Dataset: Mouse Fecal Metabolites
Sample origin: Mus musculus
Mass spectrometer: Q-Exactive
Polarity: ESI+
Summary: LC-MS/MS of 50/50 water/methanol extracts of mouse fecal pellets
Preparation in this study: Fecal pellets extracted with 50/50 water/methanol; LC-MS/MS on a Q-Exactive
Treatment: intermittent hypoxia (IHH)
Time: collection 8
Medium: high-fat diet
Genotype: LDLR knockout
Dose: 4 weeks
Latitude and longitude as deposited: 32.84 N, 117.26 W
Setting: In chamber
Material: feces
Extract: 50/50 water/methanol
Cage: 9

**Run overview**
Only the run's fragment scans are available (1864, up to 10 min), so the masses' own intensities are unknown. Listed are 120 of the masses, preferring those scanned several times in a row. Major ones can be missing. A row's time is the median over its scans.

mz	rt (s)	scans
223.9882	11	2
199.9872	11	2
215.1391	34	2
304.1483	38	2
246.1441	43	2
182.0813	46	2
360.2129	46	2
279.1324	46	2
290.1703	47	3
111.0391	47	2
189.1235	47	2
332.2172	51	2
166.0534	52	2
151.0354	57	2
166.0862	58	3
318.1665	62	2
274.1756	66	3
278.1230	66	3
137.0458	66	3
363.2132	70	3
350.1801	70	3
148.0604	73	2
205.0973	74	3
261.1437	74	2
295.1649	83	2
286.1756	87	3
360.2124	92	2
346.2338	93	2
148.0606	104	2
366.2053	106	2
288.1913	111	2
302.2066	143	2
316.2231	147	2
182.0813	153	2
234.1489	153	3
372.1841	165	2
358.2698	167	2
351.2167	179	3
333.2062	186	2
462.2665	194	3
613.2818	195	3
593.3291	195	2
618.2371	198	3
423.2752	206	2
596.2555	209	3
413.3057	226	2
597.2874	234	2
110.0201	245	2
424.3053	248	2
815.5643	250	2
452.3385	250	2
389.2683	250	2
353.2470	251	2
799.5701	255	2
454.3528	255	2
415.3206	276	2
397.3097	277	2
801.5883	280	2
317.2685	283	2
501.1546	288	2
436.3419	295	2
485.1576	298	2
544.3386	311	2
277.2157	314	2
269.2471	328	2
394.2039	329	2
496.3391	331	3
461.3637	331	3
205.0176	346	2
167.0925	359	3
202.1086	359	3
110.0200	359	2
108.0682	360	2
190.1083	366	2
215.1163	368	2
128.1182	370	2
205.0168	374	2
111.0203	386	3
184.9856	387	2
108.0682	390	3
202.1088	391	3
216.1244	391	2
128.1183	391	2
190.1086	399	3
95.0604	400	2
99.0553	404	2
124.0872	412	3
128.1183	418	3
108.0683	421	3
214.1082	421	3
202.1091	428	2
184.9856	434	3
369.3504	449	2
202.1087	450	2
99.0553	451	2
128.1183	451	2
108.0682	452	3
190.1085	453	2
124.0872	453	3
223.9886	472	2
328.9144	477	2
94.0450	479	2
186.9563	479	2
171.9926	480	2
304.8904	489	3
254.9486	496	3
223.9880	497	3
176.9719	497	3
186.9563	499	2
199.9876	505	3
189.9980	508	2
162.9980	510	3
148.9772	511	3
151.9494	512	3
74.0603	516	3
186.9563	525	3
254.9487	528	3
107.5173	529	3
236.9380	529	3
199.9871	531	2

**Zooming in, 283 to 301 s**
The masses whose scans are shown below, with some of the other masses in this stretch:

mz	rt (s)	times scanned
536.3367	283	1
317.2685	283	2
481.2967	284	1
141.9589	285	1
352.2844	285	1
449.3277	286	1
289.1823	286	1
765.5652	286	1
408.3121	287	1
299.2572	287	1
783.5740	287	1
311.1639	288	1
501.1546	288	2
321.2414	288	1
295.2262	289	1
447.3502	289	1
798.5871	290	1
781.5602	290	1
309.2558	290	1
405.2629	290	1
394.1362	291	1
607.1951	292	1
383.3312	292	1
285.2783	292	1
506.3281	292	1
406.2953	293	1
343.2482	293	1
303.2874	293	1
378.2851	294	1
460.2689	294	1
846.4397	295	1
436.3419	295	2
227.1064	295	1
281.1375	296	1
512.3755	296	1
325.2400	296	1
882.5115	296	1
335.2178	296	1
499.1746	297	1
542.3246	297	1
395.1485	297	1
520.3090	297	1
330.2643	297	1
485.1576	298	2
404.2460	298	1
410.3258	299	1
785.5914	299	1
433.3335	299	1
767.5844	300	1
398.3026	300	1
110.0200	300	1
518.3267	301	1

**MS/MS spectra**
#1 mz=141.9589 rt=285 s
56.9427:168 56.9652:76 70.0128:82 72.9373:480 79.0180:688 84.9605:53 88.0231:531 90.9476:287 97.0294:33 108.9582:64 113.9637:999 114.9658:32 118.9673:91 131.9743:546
Likely inorganic or metal-containing ion. Estimated probability 0.80.

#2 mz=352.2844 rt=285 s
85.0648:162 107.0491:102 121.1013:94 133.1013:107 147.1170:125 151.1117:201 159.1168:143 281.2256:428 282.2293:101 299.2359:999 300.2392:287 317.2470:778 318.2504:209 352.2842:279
Likely formula C21H34O3 ([M+NH4]+, ion C21H38NO3+). Estimated probability 0.93. Class: Steroids and steroid derivatives.
Fragment ions:
352.2842: precursor
317.2470: C21H33O2+ (loss of H2O + NH3)
299.2359: C21H31O+ (loss of 2 H2O + NH3)
281.2256: C21H29+
159.1168: C12H15+
151.1117: C10H15O+
147.1170: C11H15+
133.1013: C10H13+
121.1013: C9H13+
107.0491: C7H7O+
85.0648: C5H9O+
Chance of each structure for C21H34O3 [M+NH4]+:
5alpha-pregnan-3alpha,11beta-diol-20-one, CC(=O)C1CCC2C3CCC4CC(O)CCC4(C)C3C(O)CC12C: 14%
CC(=O)C1CCC2C3CC(O)C4CC(O)CCC4(C)C3CCC12C: 10%
3alpha,12alpha-Dihydroxy-5beta-pregnan-20-one, CC(=O)C1CCC2C3CCC4CC(O)CCC4(C)C3CC(O)C12C: 4%
CC(=O)C1(O)CCC2C3CCC4CC(O)CCC4(C)C3CCC21C: 4%
other: 68%

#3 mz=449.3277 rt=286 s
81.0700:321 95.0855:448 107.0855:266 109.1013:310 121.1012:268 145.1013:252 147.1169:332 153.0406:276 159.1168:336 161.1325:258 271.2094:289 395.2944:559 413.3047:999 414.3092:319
Ion formula C27H45O5+; adduct and structure open. Estimated probability 1.00. Class: Steroids and steroid derivatives.
Fragment ions:
413.3047: C27H41O3+ (loss of 2 H2O)
395.2944: C27H39O2+ (loss of 3 H2O)
161.1325: C12H17+
159.1168: C12H15+
147.1169: C11H15+
145.1013: C11H13+
121.1012: C9H13+
109.1013: C8H13+
107.0855: C8H11+
95.0855: C7H11+
81.0700: C6H9+

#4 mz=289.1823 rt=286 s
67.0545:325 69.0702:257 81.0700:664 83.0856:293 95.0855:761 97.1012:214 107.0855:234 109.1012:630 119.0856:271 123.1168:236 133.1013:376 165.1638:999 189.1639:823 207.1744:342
Small ions: 165.1638 C12H21+, 123.1168 C9H15+, 109.1012 C8H13+, 97.1012 C7H13+, 95.0855 C7H11+, 83.0856 C6H11+, 81.0700 C6H9+, 69.0702 C5H9+, 67.0545 C5H7+. Candidate ion formulas, none certain: C15H29O3S+ 0.33.

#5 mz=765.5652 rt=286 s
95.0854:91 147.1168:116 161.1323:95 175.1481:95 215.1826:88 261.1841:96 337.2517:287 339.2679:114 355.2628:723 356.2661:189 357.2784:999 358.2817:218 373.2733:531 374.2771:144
[M+H]+ of C48H76O7; a weak lead is CC(CCC(=O)OC1CCC2(C)C(C1)CC(O)C1C2CCC2(C)C(C(C)CCC(=O)O)CCC12)C1CCC2C3C(=O)CC4CC(O)CCC4(C)C3CCC12C or something close to it. A better scan would help confirm this. Estimated probability 0.51.
Fragment ions:
373.2733: C24H37O3+
357.2784: C24H37O2+
355.2628: C24H35O2+
339.2679: C24H35O+
337.2517: C24H33O+
261.1841: C17H25O2+
175.1481: C13H19+
161.1323: C12H17+
147.1168: C11H15+
95.0854: C7H11+
Chance of each structure:
CC(CCC(=O)OC1CCC2(C)C(C1)CC(O)C1C2CCC2(C)C(C(C)CCC(=O)O)CCC12)C1CCC2C3C(=O)CC4CC(O)CCC4(C)C3CCC12C as [M+H]+: 22%
CC(CCC(=O)O)C1CCC2C3C(O)CC4CC(OC(=O)CCC(C)C5CCC6C7C(O)CC8CC(O)CCC8(C)C7CC(O)C56C)CCC4(C)C3CCC12C as [M+H-H2O]+: 7%
CC(CCC(=O)OC1CCC2(C)C(CCC3C2CC(O)C2(C)C(C(C)CCC(=O)O)CCC32)C1)C1CCC2C3CCC4CC(O)CCC4(C)C3CC(=O)C12C as [M+H]+: 4%
other: 67%

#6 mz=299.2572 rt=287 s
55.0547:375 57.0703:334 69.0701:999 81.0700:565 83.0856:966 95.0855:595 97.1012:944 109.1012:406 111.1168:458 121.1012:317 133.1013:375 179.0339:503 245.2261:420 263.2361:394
Ion formula C18H35O3+; adduct and structure open. Estimated probability 1.00.
Fragment ions:
263.2361: C18H31O+ (loss of 2 H2O)
245.2261: C18H29+ (loss of 3 H2O)
133.1013: C10H13+
121.1012: C9H13+
111.1168: C8H15+ (loss of C10H20O3)
109.1012: C8H13+ (loss of C10H22O3)
97.1012: C7H13+
95.0855: C7H11+
83.0856: C6H11+
81.0700: C6H9+
69.0701: C5H9+
57.0703: C4H9+
55.0547: C4H7+

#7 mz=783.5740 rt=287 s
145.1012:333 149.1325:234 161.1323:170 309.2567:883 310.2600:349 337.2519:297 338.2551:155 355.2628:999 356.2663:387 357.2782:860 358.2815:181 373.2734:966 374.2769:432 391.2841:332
Best ion formula, uncertain: C48H79O8+. Estimated probability 0.59.
Fragment ions:
391.2841: C24H39O4+
373.2734: C24H37O3+
357.2782: C24H37O2+
355.2628: C24H35O2+
337.2519: C24H33O+
309.2567: C23H33+
161.1323: C12H17+
149.1325: C11H17+
145.1012: C11H13+

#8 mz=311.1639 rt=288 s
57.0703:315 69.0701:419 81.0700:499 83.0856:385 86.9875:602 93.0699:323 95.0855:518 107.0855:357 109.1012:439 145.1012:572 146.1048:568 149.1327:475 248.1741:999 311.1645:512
Best ion formula, uncertain: C18H24NaO3+. This ion alone may not settle the call. Estimated probability 0.64.
Fragment ions:
311.1645: precursor
149.1327: C11H17+ (loss of C7H7NaO3)
145.1012: C11H13+ (loss of C7H11NaO3)
109.1012: C8H13+
107.0855: C8H11+
95.0855: C7H11+
93.0699: C7H9+
83.0856: C6H11+
81.0700: C6H9+
69.0701: C5H9+
57.0703: C4H9+

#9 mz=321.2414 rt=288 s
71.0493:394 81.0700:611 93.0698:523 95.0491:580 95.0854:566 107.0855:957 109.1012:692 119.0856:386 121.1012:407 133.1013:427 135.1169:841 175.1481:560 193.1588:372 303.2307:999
Likely formula C20H32O3 ([M+H]+, ion C20H33O3+). Estimated probability 0.77.
Fragment ions:
303.2307: C20H31O2+ (loss of H2O)
193.1588: C13H21O+ (loss of C7H12O2)
175.1481: C13H19+ (loss of C7H14O3)
135.1169: C10H15+ (loss of C10H18O3)
133.1013: C10H13+ (loss of C10H20O3)
121.1012: C9H13+
119.0856: C9H11+
109.1012: C8H13+
107.0855: C8H11+
95.0854: C7H11+
95.0491: C6H7O+
93.0698: C7H9+
81.0700: C6H9+
71.0493: C4H7O+

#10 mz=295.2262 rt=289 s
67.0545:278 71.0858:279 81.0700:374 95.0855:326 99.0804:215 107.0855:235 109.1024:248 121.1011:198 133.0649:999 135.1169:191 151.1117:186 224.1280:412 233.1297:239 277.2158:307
Likely formula C18H30O3 ([M+H]+, ion C18H31O3+). Estimated probability 0.88.
Fragment ions:
277.2158: C18H29O2+ (loss of H2O)
151.1117: C10H15O+ (loss of C8H16O2)
135.1169: C10H15+ (loss of C8H16O3)
133.0649: C9H9O+
121.1011: C9H13+ (loss of C9H18O3)
107.0855: C8H11+ (loss of C10H20O3)
99.0804: C6H11O+ (loss of C12H20O2)
95.0855: C7H11+
81.0700: C6H9+
71.0858: C5H11+
67.0545: C5H7+

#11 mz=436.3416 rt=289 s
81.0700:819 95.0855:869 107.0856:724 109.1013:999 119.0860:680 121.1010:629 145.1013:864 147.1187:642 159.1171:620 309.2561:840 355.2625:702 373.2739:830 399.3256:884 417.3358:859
Ion formula C26H46NO4+; adduct and structure open. Estimated probability 0.99.
Fragment ions:
373.2739: C24H37O3+
355.2625: C24H35O2+
309.2561: C23H33+
159.1171: C12H15+
145.1013: C11H13+
121.1010: C9H13+
119.0860: C9H11+
109.1013: C8H13+
107.0856: C8H11+
95.0855: C7H11+
81.0700: C6H9+

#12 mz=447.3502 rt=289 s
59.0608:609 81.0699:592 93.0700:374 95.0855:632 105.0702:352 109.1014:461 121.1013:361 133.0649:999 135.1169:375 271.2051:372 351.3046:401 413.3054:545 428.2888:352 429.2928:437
Small ions: 135.1169 C10H15+, 121.1013 C9H13+, 109.1014 C8H13+, 105.0702 C8H9+, 95.0855 C7H11+, 93.0700 C7H9+, 81.0699 C6H9+, 59.0608 C2H7N2+.

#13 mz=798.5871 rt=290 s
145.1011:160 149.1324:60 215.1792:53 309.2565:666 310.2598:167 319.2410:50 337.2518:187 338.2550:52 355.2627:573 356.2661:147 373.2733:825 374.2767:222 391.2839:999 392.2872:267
[2M+NH4]+ of C24H38O4; probably 12-Ketolithocholic acid, CC(CCC(=O)O)C1CCC2C3CCC4CC(O)CCC4(C)C3CC(=O)C12C or a near isomer. Estimated probability 0.78. Class: Steroids and steroid derivatives. This ion alone may not settle the call.
Fragment ions:
391.2839: C24H39O4+
373.2733: C24H37O3+
355.2627: C24H35O2+
337.2518: C24H33O+
319.2410: C24H31+
309.2565: C23H33+
215.1792: C16H23+
149.1324: C11H17+
145.1011: C11H13+

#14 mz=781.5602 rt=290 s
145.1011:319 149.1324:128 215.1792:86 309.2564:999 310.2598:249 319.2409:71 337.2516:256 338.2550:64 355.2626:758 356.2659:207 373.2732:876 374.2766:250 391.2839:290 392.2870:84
Comes out with scan 13, and the two masses fit one molecule, C24H38O4, as [2M+NH4]+ there and [2M+H]+ here. That would make the ion C48H77O8+.
Fragment ions:
391.2839: C24H39O4+
373.2732: C24H37O3+
355.2626: C24H35O2+
337.2516: C24H33O+
319.2409: C24H31+
309.2564: C23H33+
215.1792: C16H23+
149.1324: C11H17+
145.1011: C11H13+

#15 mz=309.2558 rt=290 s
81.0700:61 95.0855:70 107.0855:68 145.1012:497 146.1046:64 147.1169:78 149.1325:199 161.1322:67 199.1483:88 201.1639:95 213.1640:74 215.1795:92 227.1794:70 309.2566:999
Best ion formula, uncertain: C23H33+. May be an in-source fragment. Estimated probability 0.89.
Fragment ions:
309.2566: precursor
227.1794: C17H23+ (loss of C6H10)
215.1795: C16H23+ (loss of C7H10)
213.1640: C16H21+ (loss of C7H12)
201.1639: C15H21+ (loss of C8H12)
199.1483: C15H19+ (loss of C8H14)
161.1322: C12H17+ (loss of C11H16)
149.1325: C11H17+ (loss of C12H16)
147.1169: C11H15+ (loss of C12H18)
145.1012: C11H13+ (loss of C12H20)
107.0855: C8H11+
95.0855: C7H11+
81.0700: C6H9+

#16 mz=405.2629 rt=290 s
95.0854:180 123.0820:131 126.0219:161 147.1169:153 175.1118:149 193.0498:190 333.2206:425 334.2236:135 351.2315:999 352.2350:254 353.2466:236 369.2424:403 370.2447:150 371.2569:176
Likely formula C24H36O5 ([M+H]+, ion C24H37O5+). Estimated probability 0.92.
Fragment ions:
369.2424: C24H33O3+ (loss of 2 H2O)
351.2315: C24H31O2+ (loss of 3 H2O)
333.2206: C24H29O+
193.0498: C10H9O4+
175.1118: C12H15O+
147.1169: C11H15+
95.0854: C7H11+
Chance of each structure for C24H36O5 [M+H]+:
6,7-diketolithocholic acid, CC(CCC(=O)O)C1CCC2C3C(=O)C(=O)C4CC(O)CCC4(C)C3CCC12C: 7%
2beta,3beta-Dihydroxy-6-oxo-5alpha-chol-7-en-24-oic acid, CC(CCC(=O)O)C1CCC2C3=CC(=O)C4CC(O)C(O)CC4(C)C3CCC21C: 4%
other: 89%

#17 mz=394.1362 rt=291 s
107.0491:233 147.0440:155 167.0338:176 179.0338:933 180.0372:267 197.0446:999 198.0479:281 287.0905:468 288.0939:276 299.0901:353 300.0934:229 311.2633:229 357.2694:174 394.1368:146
Likely formula C23H20O6 ([M+H]+, ion C23H21O6+). What was isolated is the M+1 isotope of that ion. Estimated probability 0.81.

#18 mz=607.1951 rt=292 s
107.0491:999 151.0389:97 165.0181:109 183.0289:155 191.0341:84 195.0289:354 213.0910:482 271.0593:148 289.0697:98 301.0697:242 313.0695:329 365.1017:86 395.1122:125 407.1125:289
Likely formula C36H30O9 ([M+H]+, ion C36H31O9+). Estimated probability 0.78.
Fragment ions:
407.1125: C23H19O7+
395.1122: C22H19O7+
365.1017: C21H17O6+
313.0695: C17H13O6+
301.0697: C16H13O6+
289.0697: C15H13O6+
271.0593: C15H11O5+
213.0910: C14H13O2+
195.0289: C9H7O5+
191.0341: C10H7O4+
183.0289: C8H7O5+
165.0181: C8H5O4+
151.0389: C8H7O3+
107.0491: C7H7O+

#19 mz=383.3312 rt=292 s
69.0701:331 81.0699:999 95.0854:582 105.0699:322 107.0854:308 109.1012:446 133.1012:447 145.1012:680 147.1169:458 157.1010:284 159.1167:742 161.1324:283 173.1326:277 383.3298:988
The ion is best explained as C27H43O+.
Fragment ions:
383.3298: precursor
173.1326: C13H17+
161.1324: C12H17+
159.1167: C12H15+
157.1010: C12H13+
147.1169: C11H15+
145.1012: C11H13+
133.1012: C10H13+
109.1012: C8H13+
107.0854: C8H11+
105.0699: C8H9+
95.0854: C7H11+
81.0699: C6H9+
69.0701: C5H9+

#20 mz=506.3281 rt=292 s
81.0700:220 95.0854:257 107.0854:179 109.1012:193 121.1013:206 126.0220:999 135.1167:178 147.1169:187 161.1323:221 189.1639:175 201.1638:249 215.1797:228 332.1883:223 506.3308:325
[M+H-2H2O]+ of C29H51NO6S; a weak lead is 3alpha,7alpha-dihydroxy-5beta-cholestan-26-oyl taurine, CC(CCCC(C)C1CCC2C3C(O)CC4CC(O)CCC4(C)C3CCC12C)C(=O)NCCS(=O)(=O)O or something close to it. Estimated probability 0.51. Class: Steroids and steroid derivatives.
Fragment ions:
506.3308: precursor
332.1883: C16H30NO4S+ (loss of C13H18)
215.1797: C16H23+
201.1638: C15H21+
189.1639: C14H21+
161.1323: C12H17+
147.1169: C11H15+
135.1167: C10H15+
126.0220: C2H8NO3S+
121.1013: C9H13+
109.1012: C8H13+
107.0854: C8H11+
95.0854: C7H11+
81.0700: C6H9+
Chance of each structure for C29H51NO6S [M+H-2H2O]+:
3alpha,7alpha-dihydroxy-5beta-cholestan-26-oyl taurine, CC(CCCC(C)C1CCC2C3C(O)CC4CC(O)CCC4(C)C3CCC12C)C(=O)NCCS(=O)(=O)O: 39%
other: 61%

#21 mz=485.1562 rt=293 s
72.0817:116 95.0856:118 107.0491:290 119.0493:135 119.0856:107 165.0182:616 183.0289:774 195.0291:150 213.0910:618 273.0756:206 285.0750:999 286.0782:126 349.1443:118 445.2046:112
Likely metal adduct ion. Estimated probability 0.53.

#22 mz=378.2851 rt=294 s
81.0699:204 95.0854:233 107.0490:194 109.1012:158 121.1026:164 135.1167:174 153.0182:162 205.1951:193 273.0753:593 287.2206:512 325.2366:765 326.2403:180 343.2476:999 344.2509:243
A weak lead: MG 16:1;O2, C19H36O6, [M+NH4]+. Estimated probability 0.56.
Fragment ions:
343.2476: C19H35O5+ (loss of H2O + NH3)
325.2366: C19H33O4+ (loss of 2 H2O + NH3)
287.2206: C16H31O4+ (loss of C3H9NO2)
205.1951: C15H25+
135.1167: C10H15+
109.1012: C8H13+
107.0490: C7H7O+
95.0854: C7H11+
81.0699: C6H9+

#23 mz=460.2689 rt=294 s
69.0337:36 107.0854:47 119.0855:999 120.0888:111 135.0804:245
Small ions: 119.0855 C9H11+. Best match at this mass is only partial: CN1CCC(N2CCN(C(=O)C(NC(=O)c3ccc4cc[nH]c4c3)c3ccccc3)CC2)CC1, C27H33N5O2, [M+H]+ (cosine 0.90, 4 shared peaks).

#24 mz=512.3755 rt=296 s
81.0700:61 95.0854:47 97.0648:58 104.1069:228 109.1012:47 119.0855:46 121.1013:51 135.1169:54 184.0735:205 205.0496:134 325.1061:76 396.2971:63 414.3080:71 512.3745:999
Small ions: 135.1169 C10H15+, 121.1013 C9H13+, 119.0855 C9H11+, 109.1012 C8H13+, 104.1069 C5H14NO+, 95.0854 C7H11+, 81.0700 C6H9+. Often a marker: 104.1069 (choline); isomers are possible. Candidate ion formulas, none certain: C32H50NO4+ 0.10.

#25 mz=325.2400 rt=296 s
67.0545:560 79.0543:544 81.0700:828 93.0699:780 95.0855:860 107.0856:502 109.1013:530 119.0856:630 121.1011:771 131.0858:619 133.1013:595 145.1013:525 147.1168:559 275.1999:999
Appears at about the same time as scan 22, and the two masses fit one molecule, C19H36O6, as [M+NH4]+ there and [M+H-2H2O]+ here. Going by this scan only: Small ions: 147.1168 C11H15+, 133.1013 C10H13+, 121.1011 C9H13+, 119.0856 C9H11+, 109.1013 C8H13+, 107.0856 C8H11+, 95.0855 C7H11+, 93.0699 C7H9+, 81.0700 C6H9+, 79.0543 C6H7+, 67.0545 C5H7+.

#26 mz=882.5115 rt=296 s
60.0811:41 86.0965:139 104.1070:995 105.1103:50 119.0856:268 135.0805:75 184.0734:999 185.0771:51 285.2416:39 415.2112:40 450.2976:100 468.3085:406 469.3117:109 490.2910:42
Small ions: 119.0856 C9H11+, 104.1070 C5H14NO+, 86.0965 C5H12N+. Often a marker: 104.1070 (choline); isomers are possible.

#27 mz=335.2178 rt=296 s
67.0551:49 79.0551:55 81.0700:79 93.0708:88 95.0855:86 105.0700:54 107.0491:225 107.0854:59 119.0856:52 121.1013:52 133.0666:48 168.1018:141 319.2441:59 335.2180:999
Likely formula C18H32O4 ([M+Na]+, ion C18H32NaO4+). A better scan would help confirm this. Estimated probability 0.81.
Fragment ions:
335.2180: precursor
121.1013: C9H13+
119.0856: C9H11+
107.0854: C8H11+
107.0491: C7H7O+
105.0700: C8H9+
95.0855: C7H11+
93.0708: C7H9+
81.0700: C6H9+
79.0551: C6H7+
67.0551: C5H7+

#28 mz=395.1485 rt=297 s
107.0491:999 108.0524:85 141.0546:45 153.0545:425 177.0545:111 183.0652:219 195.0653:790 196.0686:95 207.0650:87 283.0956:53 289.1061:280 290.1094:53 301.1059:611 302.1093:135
[M+H]+ of C23H22O6; best candidate, uncertain: COc1cc(O)c(Cc2ccccc2O)c(O)c1C(=O)CCc1ccc(O)cc1. Estimated probability 0.59.
Fragment ions:
301.1059: C17H17O5+ (loss of C6H6O)
289.1061: C16H17O5+ (loss of C7H6O)
283.0956: C17H15O4+ (loss of C6H8O2)
207.0650: C11H11O4+ (loss of C12H12O2)
195.0653: C10H11O4+
183.0652: C9H11O4+
177.0545: C10H9O3+
153.0545: C8H9O3+
141.0546: C7H9O3+
107.0491: C7H7O+
Chance of each structure for C23H22O6 [M+H]+:
COc1cc(O)c(Cc2ccccc2O)c(O)c1C(=O)CCc1ccc(O)cc1: 59%
other: 41%

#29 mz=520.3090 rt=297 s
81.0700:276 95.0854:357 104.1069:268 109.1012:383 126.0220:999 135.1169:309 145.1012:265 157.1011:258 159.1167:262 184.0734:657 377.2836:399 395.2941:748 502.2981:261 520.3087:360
Mass differences fit H2O to 502.2981. Candidate ion formulas, none certain: C29H46NO5S+ 0.77. If C29H46NO5S+: fragment formulas: 502.2981 C29H44NO4S+, 395.2941 C27H39O2+, 377.2836 C27H37O+, 159.1167 C12H15+, 157.1011 C12H13+, 145.1012 C11H13+, 135.1169 C10H15+, 126.0220 C2H8NO3S+, 109.1012 C8H13+, 104.1069 C5H14NO+, 95.0854 C7H11+, 81.0700 C6H9+. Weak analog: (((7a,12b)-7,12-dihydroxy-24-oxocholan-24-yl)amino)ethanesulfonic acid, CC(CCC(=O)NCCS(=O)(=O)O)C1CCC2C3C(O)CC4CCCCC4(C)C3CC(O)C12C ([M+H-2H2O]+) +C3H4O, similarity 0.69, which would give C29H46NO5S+.

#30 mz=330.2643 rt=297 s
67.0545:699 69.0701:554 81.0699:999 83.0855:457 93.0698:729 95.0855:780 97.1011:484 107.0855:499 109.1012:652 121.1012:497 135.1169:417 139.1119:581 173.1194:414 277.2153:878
Appears at about the same time as scan 27, and together they fit one molecule, C18H32O4, as [M+Na]+ there and [M+NH4]+ here. That would make the ion C18H36NO4+.
Fragment ions:
277.2153: C18H29O2+ (loss of 2 H2O + NH3)
173.1194: C12H15N+•
139.1119: C9H15O+ (loss of C9H21NO3)
135.1169: C10H15+
121.1012: C9H13+
109.1012: C8H13+
107.0855: C8H11+
97.1011: C7H13+
95.0855: C7H11+
93.0698: C7H9+
83.0855: C6H11+
81.0699: C6H9+
69.0701: C5H9+
67.0545: C5H7+

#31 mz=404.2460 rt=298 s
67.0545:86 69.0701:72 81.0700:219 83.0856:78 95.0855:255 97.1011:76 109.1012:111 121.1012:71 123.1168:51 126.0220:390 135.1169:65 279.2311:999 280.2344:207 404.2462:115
A weak lead: FA 18:2;O amide of taurine, C20H37NO5S, [M+H]+. Estimated probability 0.68.
Fragment ions:
404.2462: precursor
279.2311: C18H31O2+ (loss of C2H7NO3S)
135.1169: C10H15+
126.0220: C2H8NO3S+
123.1168: C9H15+
121.1012: C9H13+
109.1012: C8H13+
97.1011: C7H13+
95.0855: C7H11+
83.0856: C6H11+
81.0700: C6H9+
69.0701: C5H9+
67.0545: C5H7+

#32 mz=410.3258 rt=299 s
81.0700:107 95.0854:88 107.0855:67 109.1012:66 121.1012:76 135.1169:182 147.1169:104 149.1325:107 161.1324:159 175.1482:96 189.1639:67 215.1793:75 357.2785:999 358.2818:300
[M+NH4]+ of C24H40O4; probably Deoxycholic acid, CC(CCC(=O)O)C1CCC2C3CCC4CC(O)CCC4(C)C3CC(O)C12C or a near isomer. Estimated probability 0.85. Class: Steroids and steroid derivatives.
Fragment ions:
357.2785: C24H37O2+ (loss of 2 H2O + NH3)
215.1793: C16H23+
189.1639: C14H21+
175.1482: C13H19+
161.1324: C12H17+
149.1325: C11H17+
147.1169: C11H15+
135.1169: C10H15+
121.1012: C9H13+
109.1012: C8H13+
107.0855: C8H11+
95.0854: C7H11+
81.0700: C6H9+
Chance of each structure for C24H40O4 [M+NH4]+:
Deoxycholic acid, CC(CCC(=O)O)C1CCC2C3CCC4CC(O)CCC4(C)C3CC(O)C12C: 41%
Hyodeoxycholic acid, CC(CCC(=O)O)C1CCC2C3CC(O)C4CC(O)CCC4(C)C3CCC12C: 8%
ChenoDeoxyCholic acid, CC(CCC(=O)O)C1CCC2C3C(O)CC4CC(O)CCC4(C)C3CCC12C: 8%
CC(CCC(=O)O)C1CCC2C3CCC4CC(O)CCC4(C)C3C(O)CC12C: 4%
11beta,12beta-Dihydroxy-5beta-cholan-24-oic Acid, CC(CCC(=O)O)C1CCC2C3CCC4CCCCC4(C)C3C(O)C(O)C12C: 4%
other: 35%

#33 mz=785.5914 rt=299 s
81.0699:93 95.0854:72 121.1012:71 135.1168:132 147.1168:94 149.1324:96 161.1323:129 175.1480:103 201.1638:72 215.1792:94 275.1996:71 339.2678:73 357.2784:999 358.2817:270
Comes out with scan 32, and together they fit one molecule, C24H40O4, as [M+NH4]+ there and [2M+H]+ here. That would make the ion C48H81O8+.
Fragment ions:
357.2784: C24H37O2+
339.2678: C24H35O+
275.1996: C18H27O2+
215.1792: C16H23+
201.1638: C15H21+
175.1480: C13H19+
161.1323: C12H17+
149.1324: C11H17+
147.1168: C11H15+
135.1168: C10H15+
121.1012: C9H13+
95.0854: C7H11+
81.0699: C6H9+

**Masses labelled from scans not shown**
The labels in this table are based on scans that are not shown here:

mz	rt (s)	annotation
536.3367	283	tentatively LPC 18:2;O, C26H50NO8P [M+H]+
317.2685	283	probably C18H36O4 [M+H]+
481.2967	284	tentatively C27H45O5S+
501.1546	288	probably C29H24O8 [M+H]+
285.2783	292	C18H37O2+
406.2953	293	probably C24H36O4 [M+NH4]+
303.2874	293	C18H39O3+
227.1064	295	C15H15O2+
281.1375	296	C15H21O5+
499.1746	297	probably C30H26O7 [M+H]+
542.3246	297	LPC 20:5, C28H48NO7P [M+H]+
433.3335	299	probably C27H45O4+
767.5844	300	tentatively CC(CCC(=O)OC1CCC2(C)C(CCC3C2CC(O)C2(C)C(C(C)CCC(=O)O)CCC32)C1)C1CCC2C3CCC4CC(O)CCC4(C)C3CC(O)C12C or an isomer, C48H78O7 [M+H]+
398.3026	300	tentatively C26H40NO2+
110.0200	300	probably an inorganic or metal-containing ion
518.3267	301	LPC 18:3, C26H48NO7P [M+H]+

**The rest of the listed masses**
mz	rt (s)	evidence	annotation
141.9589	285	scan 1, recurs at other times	probably an inorganic or metal-containing ion (perhaps background, or a peak's tail)
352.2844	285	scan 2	probably C21H34O3 [M+NH4]+
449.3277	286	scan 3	C27H45O5+
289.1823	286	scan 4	unlabelled
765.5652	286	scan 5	tentatively CC(CCC(=O)OC1CCC2(C)C(C1)CC(O)C1C2CCC2(C)C(C(C)CCC(=O)O)CCC12)C1CCC2C3C(=O)CC4CC(O)CCC4(C)C3CCC12C or an isomer, C48H76O7 [M+H]+
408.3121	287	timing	probably [M+NH4]+ of the molecule that gives 798.5871 (likely 12-Ketolithocholic acid or an isomer)
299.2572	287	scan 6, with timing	probably [M+H-H2O]+ of the molecule that gives 317.2685 (C18H36O4)
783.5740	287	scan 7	tentatively C48H79O8+
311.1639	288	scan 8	tentatively C18H24NaO3+
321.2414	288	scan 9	probably C20H32O3 [M+H]+
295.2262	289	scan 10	probably C18H30O3 [M+H]+
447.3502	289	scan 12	unlabelled
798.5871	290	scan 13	likely 12-Ketolithocholic acid or an isomer, C24H38O4 [2M+NH4]+
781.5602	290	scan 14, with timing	probably [2M+H]+ of the molecule that gives 798.5871 (likely 12-Ketolithocholic acid or an isomer)
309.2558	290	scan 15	tentatively C23H33+
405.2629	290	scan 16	probably C24H36O5 [M+H]+
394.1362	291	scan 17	perhaps an isotope peak of C23H21O6+
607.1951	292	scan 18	probably C36H30O9 [M+H]+
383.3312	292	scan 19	C27H43O+
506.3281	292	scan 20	tentatively 3alpha,7alpha-dihydroxy-5beta-cholestan-26-oyl taurine or an isomer, C29H51NO6S [M+H-2H2O]+
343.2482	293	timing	probably [M+H-H2O]+ of the molecule that gives 378.2851 (tentatively MG 16:1;O2)
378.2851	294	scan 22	tentatively MG 16:1;O2, C19H36O6 [M+NH4]+
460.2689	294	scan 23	unlabelled
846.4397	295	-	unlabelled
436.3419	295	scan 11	C26H46NO4+
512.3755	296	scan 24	unlabelled
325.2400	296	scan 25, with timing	probably [M+H-2H2O]+ of the molecule that gives 378.2851 (tentatively MG 16:1;O2)
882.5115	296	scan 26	unlabelled
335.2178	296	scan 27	probably C18H32O4 [M+Na]+
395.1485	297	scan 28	tentatively COc1cc(O)c(Cc2ccccc2O)c(O)c1C(=O)CCc1ccc(O)cc1, C23H22O6 [M+H]+
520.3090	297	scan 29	unlabelled
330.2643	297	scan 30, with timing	probably [M+NH4]+ of the molecule that gives 335.2178 (C18H32O4)
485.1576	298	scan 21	probably a metal adduct ion
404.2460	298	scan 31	tentatively FA 18:2;O amide of taurine, C20H37NO5S [M+H]+
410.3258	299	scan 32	likely Deoxycholic acid or an isomer, C24H40O4 [M+NH4]+
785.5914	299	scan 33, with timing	probably [2M+H]+ of the molecule that gives 410.3258 (likely Deoxycholic acid or an isomer)

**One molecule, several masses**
- At 283 s, 2 masses probably come from one molecule, C18H36O4: 317.2685 [M+H]+ and 299.2572 [M+H-H2O]+.
- At 290 s, 3 masses probably come from one molecule, likely 12-Ketolithocholic acid or an isomer (C24H38O4): 798.5871 [2M+NH4]+, 408.3121 [M+NH4]+ and 781.5602 [2M+H]+.
- At 294 s, 3 masses probably come from one molecule, tentatively MG 16:1;O2 (C19H36O6): 378.2851 [M+NH4]+, 343.2482 [M+H-H2O]+ and 325.2400 [M+H-2H2O]+.
- At 296 s, 2 masses probably come from one molecule, C18H32O4: 335.2178 [M+Na]+ and 330.2643 [M+NH4]+.
- At 299 s, 2 masses probably come from one molecule, likely Deoxycholic acid or an isomer (C24H40O4): 410.3258 [M+NH4]+ and 785.5914 [2M+H]+.